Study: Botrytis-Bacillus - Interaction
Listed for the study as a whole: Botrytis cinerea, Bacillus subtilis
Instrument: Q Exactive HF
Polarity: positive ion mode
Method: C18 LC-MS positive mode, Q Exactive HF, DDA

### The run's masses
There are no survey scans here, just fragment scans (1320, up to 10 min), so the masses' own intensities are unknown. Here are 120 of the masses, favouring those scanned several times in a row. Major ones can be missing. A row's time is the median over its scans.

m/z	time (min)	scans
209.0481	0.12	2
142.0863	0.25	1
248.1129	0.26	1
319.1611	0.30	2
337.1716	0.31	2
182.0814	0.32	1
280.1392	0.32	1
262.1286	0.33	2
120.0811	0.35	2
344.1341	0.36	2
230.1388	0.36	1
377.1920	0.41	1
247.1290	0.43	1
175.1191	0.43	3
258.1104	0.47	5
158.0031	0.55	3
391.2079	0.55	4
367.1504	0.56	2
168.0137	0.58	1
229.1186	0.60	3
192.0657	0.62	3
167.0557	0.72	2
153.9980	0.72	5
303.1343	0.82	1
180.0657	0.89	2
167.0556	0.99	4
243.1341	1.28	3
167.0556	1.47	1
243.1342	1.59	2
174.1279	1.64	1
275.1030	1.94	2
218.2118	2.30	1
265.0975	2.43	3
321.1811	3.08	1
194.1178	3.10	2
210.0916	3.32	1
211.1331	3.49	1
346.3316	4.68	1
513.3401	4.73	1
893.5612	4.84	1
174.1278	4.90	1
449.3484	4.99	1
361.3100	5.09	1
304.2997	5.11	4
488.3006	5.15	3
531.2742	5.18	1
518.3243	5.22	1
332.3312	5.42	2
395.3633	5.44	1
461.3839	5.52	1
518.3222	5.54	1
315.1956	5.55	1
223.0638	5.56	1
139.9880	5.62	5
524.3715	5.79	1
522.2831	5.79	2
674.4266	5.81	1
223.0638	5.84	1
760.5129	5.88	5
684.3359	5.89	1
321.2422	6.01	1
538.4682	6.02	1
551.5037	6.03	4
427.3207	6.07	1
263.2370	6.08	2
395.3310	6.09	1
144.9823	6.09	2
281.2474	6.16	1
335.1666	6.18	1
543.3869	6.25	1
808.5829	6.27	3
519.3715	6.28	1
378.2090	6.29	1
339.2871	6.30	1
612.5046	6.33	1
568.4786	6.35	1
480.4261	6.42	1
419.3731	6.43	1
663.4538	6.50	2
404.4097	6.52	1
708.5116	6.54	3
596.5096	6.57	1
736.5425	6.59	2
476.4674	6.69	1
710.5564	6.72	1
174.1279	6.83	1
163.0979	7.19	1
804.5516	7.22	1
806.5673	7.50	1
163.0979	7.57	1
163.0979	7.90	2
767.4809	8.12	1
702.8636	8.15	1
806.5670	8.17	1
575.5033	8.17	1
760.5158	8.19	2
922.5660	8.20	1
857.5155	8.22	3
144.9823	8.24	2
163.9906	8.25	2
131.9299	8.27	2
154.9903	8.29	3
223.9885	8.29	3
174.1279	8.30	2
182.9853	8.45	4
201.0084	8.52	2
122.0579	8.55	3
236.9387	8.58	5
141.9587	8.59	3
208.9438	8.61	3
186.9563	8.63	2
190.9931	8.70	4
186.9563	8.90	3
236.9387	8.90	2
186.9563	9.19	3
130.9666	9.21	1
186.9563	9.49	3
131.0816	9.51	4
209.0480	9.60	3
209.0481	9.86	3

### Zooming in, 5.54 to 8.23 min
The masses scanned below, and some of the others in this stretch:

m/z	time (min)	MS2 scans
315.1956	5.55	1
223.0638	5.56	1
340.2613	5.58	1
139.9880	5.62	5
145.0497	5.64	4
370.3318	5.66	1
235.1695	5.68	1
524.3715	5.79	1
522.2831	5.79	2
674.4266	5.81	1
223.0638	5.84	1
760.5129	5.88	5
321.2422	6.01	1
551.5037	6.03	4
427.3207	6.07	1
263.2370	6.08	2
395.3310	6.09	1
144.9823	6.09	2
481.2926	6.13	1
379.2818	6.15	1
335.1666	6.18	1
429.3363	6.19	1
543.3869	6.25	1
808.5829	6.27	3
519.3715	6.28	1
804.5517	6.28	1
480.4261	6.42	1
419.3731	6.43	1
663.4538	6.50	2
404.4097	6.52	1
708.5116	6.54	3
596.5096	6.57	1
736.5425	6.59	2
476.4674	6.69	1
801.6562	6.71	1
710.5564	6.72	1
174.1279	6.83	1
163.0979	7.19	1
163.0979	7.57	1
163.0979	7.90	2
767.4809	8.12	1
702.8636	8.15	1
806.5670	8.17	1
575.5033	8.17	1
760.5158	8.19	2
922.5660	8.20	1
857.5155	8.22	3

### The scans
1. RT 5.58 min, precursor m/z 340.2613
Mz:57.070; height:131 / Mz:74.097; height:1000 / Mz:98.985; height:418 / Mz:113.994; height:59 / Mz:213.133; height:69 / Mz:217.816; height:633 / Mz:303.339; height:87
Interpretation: Low-mass fragments fit 74.097 C4H12N+, 57.070 C4H9+.

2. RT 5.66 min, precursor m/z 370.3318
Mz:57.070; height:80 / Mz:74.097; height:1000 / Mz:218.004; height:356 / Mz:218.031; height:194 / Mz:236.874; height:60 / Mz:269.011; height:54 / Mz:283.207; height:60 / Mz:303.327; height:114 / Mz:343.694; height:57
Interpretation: C22H44NO3+; most likely C22H43NO3 as [M+H]+. No structure assigned. Estimated probability 0.73.
Peak formulas, by exact mass: 57.070 C4H9+; 74.097 C4H12N+

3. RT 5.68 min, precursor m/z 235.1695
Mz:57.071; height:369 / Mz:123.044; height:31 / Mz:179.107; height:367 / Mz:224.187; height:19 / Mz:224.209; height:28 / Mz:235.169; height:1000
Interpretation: [M+H]+ of C15H22O2, probably 3,5-Ditert-butyl-4-hydroxybenzaldehyde, CC(C)(C)c1cc(C=O)cc(C(C)(C)C)c1O. Estimated probability 0.88.
Peak formulas, by exact mass: 57.071 C4H9+ from *C(C)(C)C; 123.044 C7H7O2+; 179.107 C11H15O2+ from *c1cc(C=O)cc(C(C)(C)C)c1O; 235.169 C15H23O2+ (precursor)
Ranked candidates for C15H22O2 [M+H]+: 88% 3,5-Ditert-butyl-4-hydroxybenzaldehyde, CC(C)(C)c1cc(C=O)cc(C(C)(C)C)c1O; 6% 3,5-Di-tert-butylsalicylaldehyde, CC(C)(C)c1cc(C=O)c(O)c(C(C)(C)C)c1; 6% other

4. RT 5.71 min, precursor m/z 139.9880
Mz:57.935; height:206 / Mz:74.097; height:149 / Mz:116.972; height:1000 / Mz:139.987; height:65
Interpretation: Likely inorganic or metal-containing ion. Estimated probability 0.65.

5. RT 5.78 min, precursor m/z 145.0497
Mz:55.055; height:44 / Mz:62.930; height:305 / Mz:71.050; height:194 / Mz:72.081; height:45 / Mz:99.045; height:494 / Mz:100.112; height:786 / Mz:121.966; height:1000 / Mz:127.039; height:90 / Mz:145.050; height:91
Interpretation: Composition C6H9O4+; not identified further. Possibly formed in the source. Some main peaks are unassigned, so the spectrum may be mixed.

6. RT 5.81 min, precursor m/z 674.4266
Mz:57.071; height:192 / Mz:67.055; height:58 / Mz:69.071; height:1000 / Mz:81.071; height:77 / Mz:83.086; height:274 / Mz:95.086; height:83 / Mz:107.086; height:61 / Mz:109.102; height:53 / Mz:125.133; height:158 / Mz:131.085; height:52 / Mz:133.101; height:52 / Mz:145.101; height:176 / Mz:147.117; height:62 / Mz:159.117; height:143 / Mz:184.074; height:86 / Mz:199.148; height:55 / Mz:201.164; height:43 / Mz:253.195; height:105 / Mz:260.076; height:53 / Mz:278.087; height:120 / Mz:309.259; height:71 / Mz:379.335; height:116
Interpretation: Low-mass fragments fit 159.117 C12H15+, 145.101 C11H13+, 125.133 C9H17+, 109.102 C8H13+, 107.086 C8H11+, 95.086 C7H11+, 83.086 C6H11+, 81.071 C6H9+, 69.071 C5H9+, 67.055 C5H7+.

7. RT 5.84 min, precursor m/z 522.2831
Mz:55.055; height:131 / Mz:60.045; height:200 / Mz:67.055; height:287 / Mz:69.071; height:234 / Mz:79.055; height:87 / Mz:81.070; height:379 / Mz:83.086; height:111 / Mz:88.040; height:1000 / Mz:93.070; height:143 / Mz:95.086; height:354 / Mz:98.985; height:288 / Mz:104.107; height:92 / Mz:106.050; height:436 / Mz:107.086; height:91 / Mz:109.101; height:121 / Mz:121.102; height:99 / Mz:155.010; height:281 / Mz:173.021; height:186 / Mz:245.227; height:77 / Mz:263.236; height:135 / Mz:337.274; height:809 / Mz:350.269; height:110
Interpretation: A weak lead: LPS 18:2, C24H44NO9P, [M+H]+. Estimated probability 0.65.
Peak formulas, by exact mass: 55.055 C4H7+; 60.045 C2H6NO+; 67.055 C5H7+; 69.071 C5H9+; 79.055 C6H7+; 81.070 C6H9+; 83.086 C6H11+; 88.040 C3H6NO2+; 93.070 C7H9+; 95.086 C7H11+; 98.985 H4O4P+; 104.107 C5H14NO+; 106.050 C3H8NO3+; 107.086 C8H11+; 109.101 C8H13+; 121.102 C9H13+; 155.010 C3H8O5P+; 173.021 C3H10O6P+; 245.227 C18H29+; 337.274 C21H37O3+

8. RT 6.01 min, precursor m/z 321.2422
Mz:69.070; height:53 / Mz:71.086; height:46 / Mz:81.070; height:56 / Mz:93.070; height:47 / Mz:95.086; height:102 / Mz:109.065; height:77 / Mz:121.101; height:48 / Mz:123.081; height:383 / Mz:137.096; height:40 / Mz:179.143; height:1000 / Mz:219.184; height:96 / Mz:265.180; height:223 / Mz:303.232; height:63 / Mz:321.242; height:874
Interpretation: A weak lead: FA 20:4;O, C20H32O3, [M+H]+. Estimated probability 0.52.
Peak formulas, by exact mass: 69.070 C5H9+; 71.086 C5H11+; 81.070 C6H9+; 93.070 C7H9+; 95.086 C7H11+; 109.065 C7H9O+; 121.101 C9H13+; 123.081 C8H11O+; 137.096 C9H13O+; 179.143 C12H19O+; 265.180 C16H25O3+ (C4H8 lost); 303.232 C20H31O2+ (H2O lost); 321.242 C20H33O3+ (precursor)

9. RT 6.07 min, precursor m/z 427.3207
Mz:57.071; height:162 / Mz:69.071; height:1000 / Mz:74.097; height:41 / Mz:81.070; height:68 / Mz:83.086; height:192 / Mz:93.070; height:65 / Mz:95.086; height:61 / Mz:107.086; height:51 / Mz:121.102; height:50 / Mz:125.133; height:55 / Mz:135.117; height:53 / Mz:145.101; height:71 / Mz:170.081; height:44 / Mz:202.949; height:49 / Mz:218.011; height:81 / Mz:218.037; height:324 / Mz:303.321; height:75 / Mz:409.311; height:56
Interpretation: Composition C28H43O3+; not identified further. Estimated probability 1.00.
Peak formulas, by exact mass: 57.071 C4H9+; 69.071 C5H9+; 81.070 C6H9+; 83.086 C6H11+; 93.070 C7H9+; 95.086 C7H11+; 107.086 C8H11+; 121.102 C9H13+; 125.133 C9H17+; 135.117 C10H15+; 145.101 C11H13+; 409.311 C28H41O2+ (H2O lost)

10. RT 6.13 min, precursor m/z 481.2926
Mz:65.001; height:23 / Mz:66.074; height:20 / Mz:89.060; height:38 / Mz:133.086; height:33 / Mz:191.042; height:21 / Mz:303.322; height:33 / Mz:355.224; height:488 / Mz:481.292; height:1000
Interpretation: C28H42NaO5+; most likely C28H42O5 as [M+Na]+. No structure assigned.

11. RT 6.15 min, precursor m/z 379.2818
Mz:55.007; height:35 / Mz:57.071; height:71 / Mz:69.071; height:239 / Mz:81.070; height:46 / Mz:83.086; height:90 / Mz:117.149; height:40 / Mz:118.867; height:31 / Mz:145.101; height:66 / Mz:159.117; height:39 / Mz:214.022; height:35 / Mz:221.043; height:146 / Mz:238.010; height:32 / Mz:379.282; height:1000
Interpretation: Likely the lipid MG 18:1 (C21H40O4, [M+Na]+). Another ion of the same compound would help confirm this. Estimated probability 0.88.
Peak formulas, by exact mass: 57.071 C4H9+; 69.071 C5H9+; 81.070 C6H9+; 83.086 C6H11+; 145.101 C11H13+; 159.117 C12H15+; 379.282 C21H40NaO4+ (precursor)

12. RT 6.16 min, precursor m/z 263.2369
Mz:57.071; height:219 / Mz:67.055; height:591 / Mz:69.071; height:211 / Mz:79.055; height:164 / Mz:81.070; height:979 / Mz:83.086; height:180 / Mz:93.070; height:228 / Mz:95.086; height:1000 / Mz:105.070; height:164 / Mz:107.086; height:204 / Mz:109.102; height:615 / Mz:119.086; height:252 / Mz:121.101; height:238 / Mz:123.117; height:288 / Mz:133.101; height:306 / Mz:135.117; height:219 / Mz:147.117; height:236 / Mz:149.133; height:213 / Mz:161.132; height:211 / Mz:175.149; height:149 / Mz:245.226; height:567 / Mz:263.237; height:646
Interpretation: Composition C18H31O+; not identified further. Estimated probability 1.00.
Peak formulas, by exact mass: 57.071 C4H9+; 67.055 C5H7+; 69.071 C5H9+; 79.055 C6H7+; 81.070 C6H9+; 83.086 C6H11+; 93.070 C7H9+; 95.086 C7H11+; 105.070 C8H9+; 107.086 C8H11+; 109.102 C8H13+; 119.086 C9H11+; 121.101 C9H13+; 123.117 C9H15+; 133.101 C10H13+; 135.117 C10H15+; 147.117 C11H15+; 149.133 C11H17+; 161.132 C12H17+; 175.149 C13H19+ (C5H12O lost); 245.226 C18H29+ (H2O lost); 263.237 C18H31O+ (precursor)

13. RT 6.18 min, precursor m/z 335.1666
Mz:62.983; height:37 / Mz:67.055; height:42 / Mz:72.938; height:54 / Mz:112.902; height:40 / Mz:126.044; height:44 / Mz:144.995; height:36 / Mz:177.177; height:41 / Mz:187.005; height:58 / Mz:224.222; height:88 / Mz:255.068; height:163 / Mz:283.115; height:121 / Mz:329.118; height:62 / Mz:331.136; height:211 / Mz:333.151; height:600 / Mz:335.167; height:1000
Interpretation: Likely iron adduct ion: FeC18H31O2+. This scan alone may not settle the call. Estimated probability 0.75.

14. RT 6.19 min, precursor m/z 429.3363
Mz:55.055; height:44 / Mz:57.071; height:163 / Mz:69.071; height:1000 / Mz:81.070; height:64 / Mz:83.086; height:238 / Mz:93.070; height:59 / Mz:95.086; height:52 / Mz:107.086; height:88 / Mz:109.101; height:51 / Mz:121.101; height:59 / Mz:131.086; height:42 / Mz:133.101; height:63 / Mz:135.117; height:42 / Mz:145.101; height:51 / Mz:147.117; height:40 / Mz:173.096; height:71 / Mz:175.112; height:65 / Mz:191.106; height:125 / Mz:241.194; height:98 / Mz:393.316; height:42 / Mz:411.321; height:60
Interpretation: [M+H]+ of C28H44O3. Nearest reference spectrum Ergosterol peroxide, CC(C)C(C)C=CC(C)C1CCC2C1(C)CCC1C23C=CC2(CC(O)CCC12C)OO3; the fit is partial, so an isomer is as likely.
Peak formulas, by exact mass: 55.055 C4H7+; 57.071 C4H9+; 69.071 C5H9+; 81.070 C6H9+; 83.086 C6H11+; 93.070 C7H9+; 95.086 C7H11+; 107.086 C8H11+; 109.101 C8H13+; 121.101 C9H13+; 131.086 C10H11+; 133.101 C10H13+; 135.117 C10H15+; 145.101 C11H13+; 147.117 C11H15+; 175.112 C12H15O+; 393.316 C28H41O+ (2 H2O lost)

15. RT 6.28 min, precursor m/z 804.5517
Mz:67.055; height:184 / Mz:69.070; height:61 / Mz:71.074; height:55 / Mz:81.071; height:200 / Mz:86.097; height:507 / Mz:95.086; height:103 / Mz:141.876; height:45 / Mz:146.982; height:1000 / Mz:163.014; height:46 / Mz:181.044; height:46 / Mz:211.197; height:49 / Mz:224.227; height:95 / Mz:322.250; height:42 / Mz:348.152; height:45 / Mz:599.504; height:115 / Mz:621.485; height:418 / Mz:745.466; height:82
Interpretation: C44H80NNaO8P+; most likely C44H80NO8P as [M+Na]+. No structure assigned. Estimated probability 0.89.
Peak formulas, by exact mass: 67.055 C5H7+; 69.070 C5H9+; 81.071 C6H9+; 86.097 C5H12N+; 95.086 C7H11+; 146.982 C2H5NaO4P+; 163.014 C3H9NaO4P+

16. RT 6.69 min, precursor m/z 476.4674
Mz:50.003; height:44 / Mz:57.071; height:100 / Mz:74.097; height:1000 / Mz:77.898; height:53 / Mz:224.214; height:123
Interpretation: Low-mass fragments fit 74.097 C4H12N+, 57.071 C4H9+.

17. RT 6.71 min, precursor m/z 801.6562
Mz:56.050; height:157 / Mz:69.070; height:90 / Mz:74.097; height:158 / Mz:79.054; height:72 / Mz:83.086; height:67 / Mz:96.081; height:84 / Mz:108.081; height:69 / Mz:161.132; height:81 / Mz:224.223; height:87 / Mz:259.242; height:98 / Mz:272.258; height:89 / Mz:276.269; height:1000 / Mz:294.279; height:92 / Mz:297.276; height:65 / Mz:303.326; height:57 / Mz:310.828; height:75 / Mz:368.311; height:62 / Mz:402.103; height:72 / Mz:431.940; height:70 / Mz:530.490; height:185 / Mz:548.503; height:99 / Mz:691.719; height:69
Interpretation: Low-mass fragments fit 108.081 C7H10N+, 96.081 C6H10N+, 83.086 C6H11+, 79.054 C6H7+, 69.070 C5H9+, 56.050 C3H6N+.

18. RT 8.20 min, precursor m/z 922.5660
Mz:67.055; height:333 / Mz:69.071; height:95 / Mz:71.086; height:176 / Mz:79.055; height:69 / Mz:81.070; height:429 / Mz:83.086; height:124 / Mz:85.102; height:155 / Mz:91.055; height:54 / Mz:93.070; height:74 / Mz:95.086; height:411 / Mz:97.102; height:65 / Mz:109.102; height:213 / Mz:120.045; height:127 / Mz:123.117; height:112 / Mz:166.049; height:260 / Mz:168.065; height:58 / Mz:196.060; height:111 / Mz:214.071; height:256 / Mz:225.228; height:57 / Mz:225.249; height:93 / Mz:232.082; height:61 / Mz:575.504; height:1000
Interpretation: Best ion formula, uncertain: C44H86NNaO15P+. Another ion of the same compound would help confirm this. Estimated probability 0.62.
Peak formulas, by exact mass: 67.055 C5H7+; 69.071 C5H9+; 71.086 C5H11+; 79.055 C6H7+; 81.070 C6H9+; 83.086 C6H11+; 85.102 C6H13+; 91.055 C7H7+; 93.070 C7H9+; 95.086 C7H11+; 97.102 C7H13+; 109.102 C8H13+; 120.045 C7H6NO+; 123.117 C9H15+; 166.049 C8H8NO3+; 168.065 C8H10NO3+; 214.071 C9H12NO5+; 232.082 C9H14NO6+

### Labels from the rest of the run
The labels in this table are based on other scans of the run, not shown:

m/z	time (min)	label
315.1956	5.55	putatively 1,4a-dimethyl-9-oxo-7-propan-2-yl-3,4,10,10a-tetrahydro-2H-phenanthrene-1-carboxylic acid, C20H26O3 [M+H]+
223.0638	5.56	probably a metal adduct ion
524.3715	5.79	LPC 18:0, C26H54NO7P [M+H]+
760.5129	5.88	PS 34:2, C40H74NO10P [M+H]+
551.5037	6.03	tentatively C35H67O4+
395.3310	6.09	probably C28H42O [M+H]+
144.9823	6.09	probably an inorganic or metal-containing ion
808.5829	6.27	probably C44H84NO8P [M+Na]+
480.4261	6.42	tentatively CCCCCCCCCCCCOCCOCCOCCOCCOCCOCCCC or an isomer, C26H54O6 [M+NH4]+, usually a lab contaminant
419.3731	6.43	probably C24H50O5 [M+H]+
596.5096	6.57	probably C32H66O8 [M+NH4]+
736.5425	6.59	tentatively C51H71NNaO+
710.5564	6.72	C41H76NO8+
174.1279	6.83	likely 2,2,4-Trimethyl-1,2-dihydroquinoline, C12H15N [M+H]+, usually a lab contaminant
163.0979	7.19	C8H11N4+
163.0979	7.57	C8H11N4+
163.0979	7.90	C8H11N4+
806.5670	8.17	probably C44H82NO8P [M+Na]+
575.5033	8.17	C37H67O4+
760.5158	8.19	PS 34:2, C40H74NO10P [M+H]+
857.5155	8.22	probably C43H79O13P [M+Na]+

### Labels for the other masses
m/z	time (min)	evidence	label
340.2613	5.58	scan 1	unknown
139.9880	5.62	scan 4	probably an inorganic or metal-containing ion
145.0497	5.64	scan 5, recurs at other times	probably C6H9O4+ (the spectrum may be mixed) (perhaps background, or a peak's tail)
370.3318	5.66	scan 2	probably C22H43NO3 [M+H]+
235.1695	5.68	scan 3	likely 3,5-Ditert-butyl-4-hydroxybenzaldehyde, C15H22O2 [M+H]+, usually a lab contaminant
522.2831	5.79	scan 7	tentatively LPS 18:2, C24H44NO9P [M+H]+
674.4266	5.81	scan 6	unknown
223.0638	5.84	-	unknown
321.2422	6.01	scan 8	tentatively FA 20:4;O, C20H32O3 [M+H]+
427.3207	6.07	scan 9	C28H43O3+
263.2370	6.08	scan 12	C18H31O+
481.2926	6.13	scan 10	probably C28H42O5 [M+Na]+
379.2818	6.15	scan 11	likely MG 18:1, C21H40O4 [M+Na]+
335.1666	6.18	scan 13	probably an iron adduct ion
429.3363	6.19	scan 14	tentatively Ergosterol peroxide or an isomer, C28H44O3 [M+H]+
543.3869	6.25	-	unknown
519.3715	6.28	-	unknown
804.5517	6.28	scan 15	probably C44H80NO8P [M+Na]+
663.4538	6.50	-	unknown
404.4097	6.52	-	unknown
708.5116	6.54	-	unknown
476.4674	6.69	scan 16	unknown
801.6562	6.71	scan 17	unknown
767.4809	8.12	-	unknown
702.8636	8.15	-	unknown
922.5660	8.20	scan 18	tentatively C44H86NNaO15P+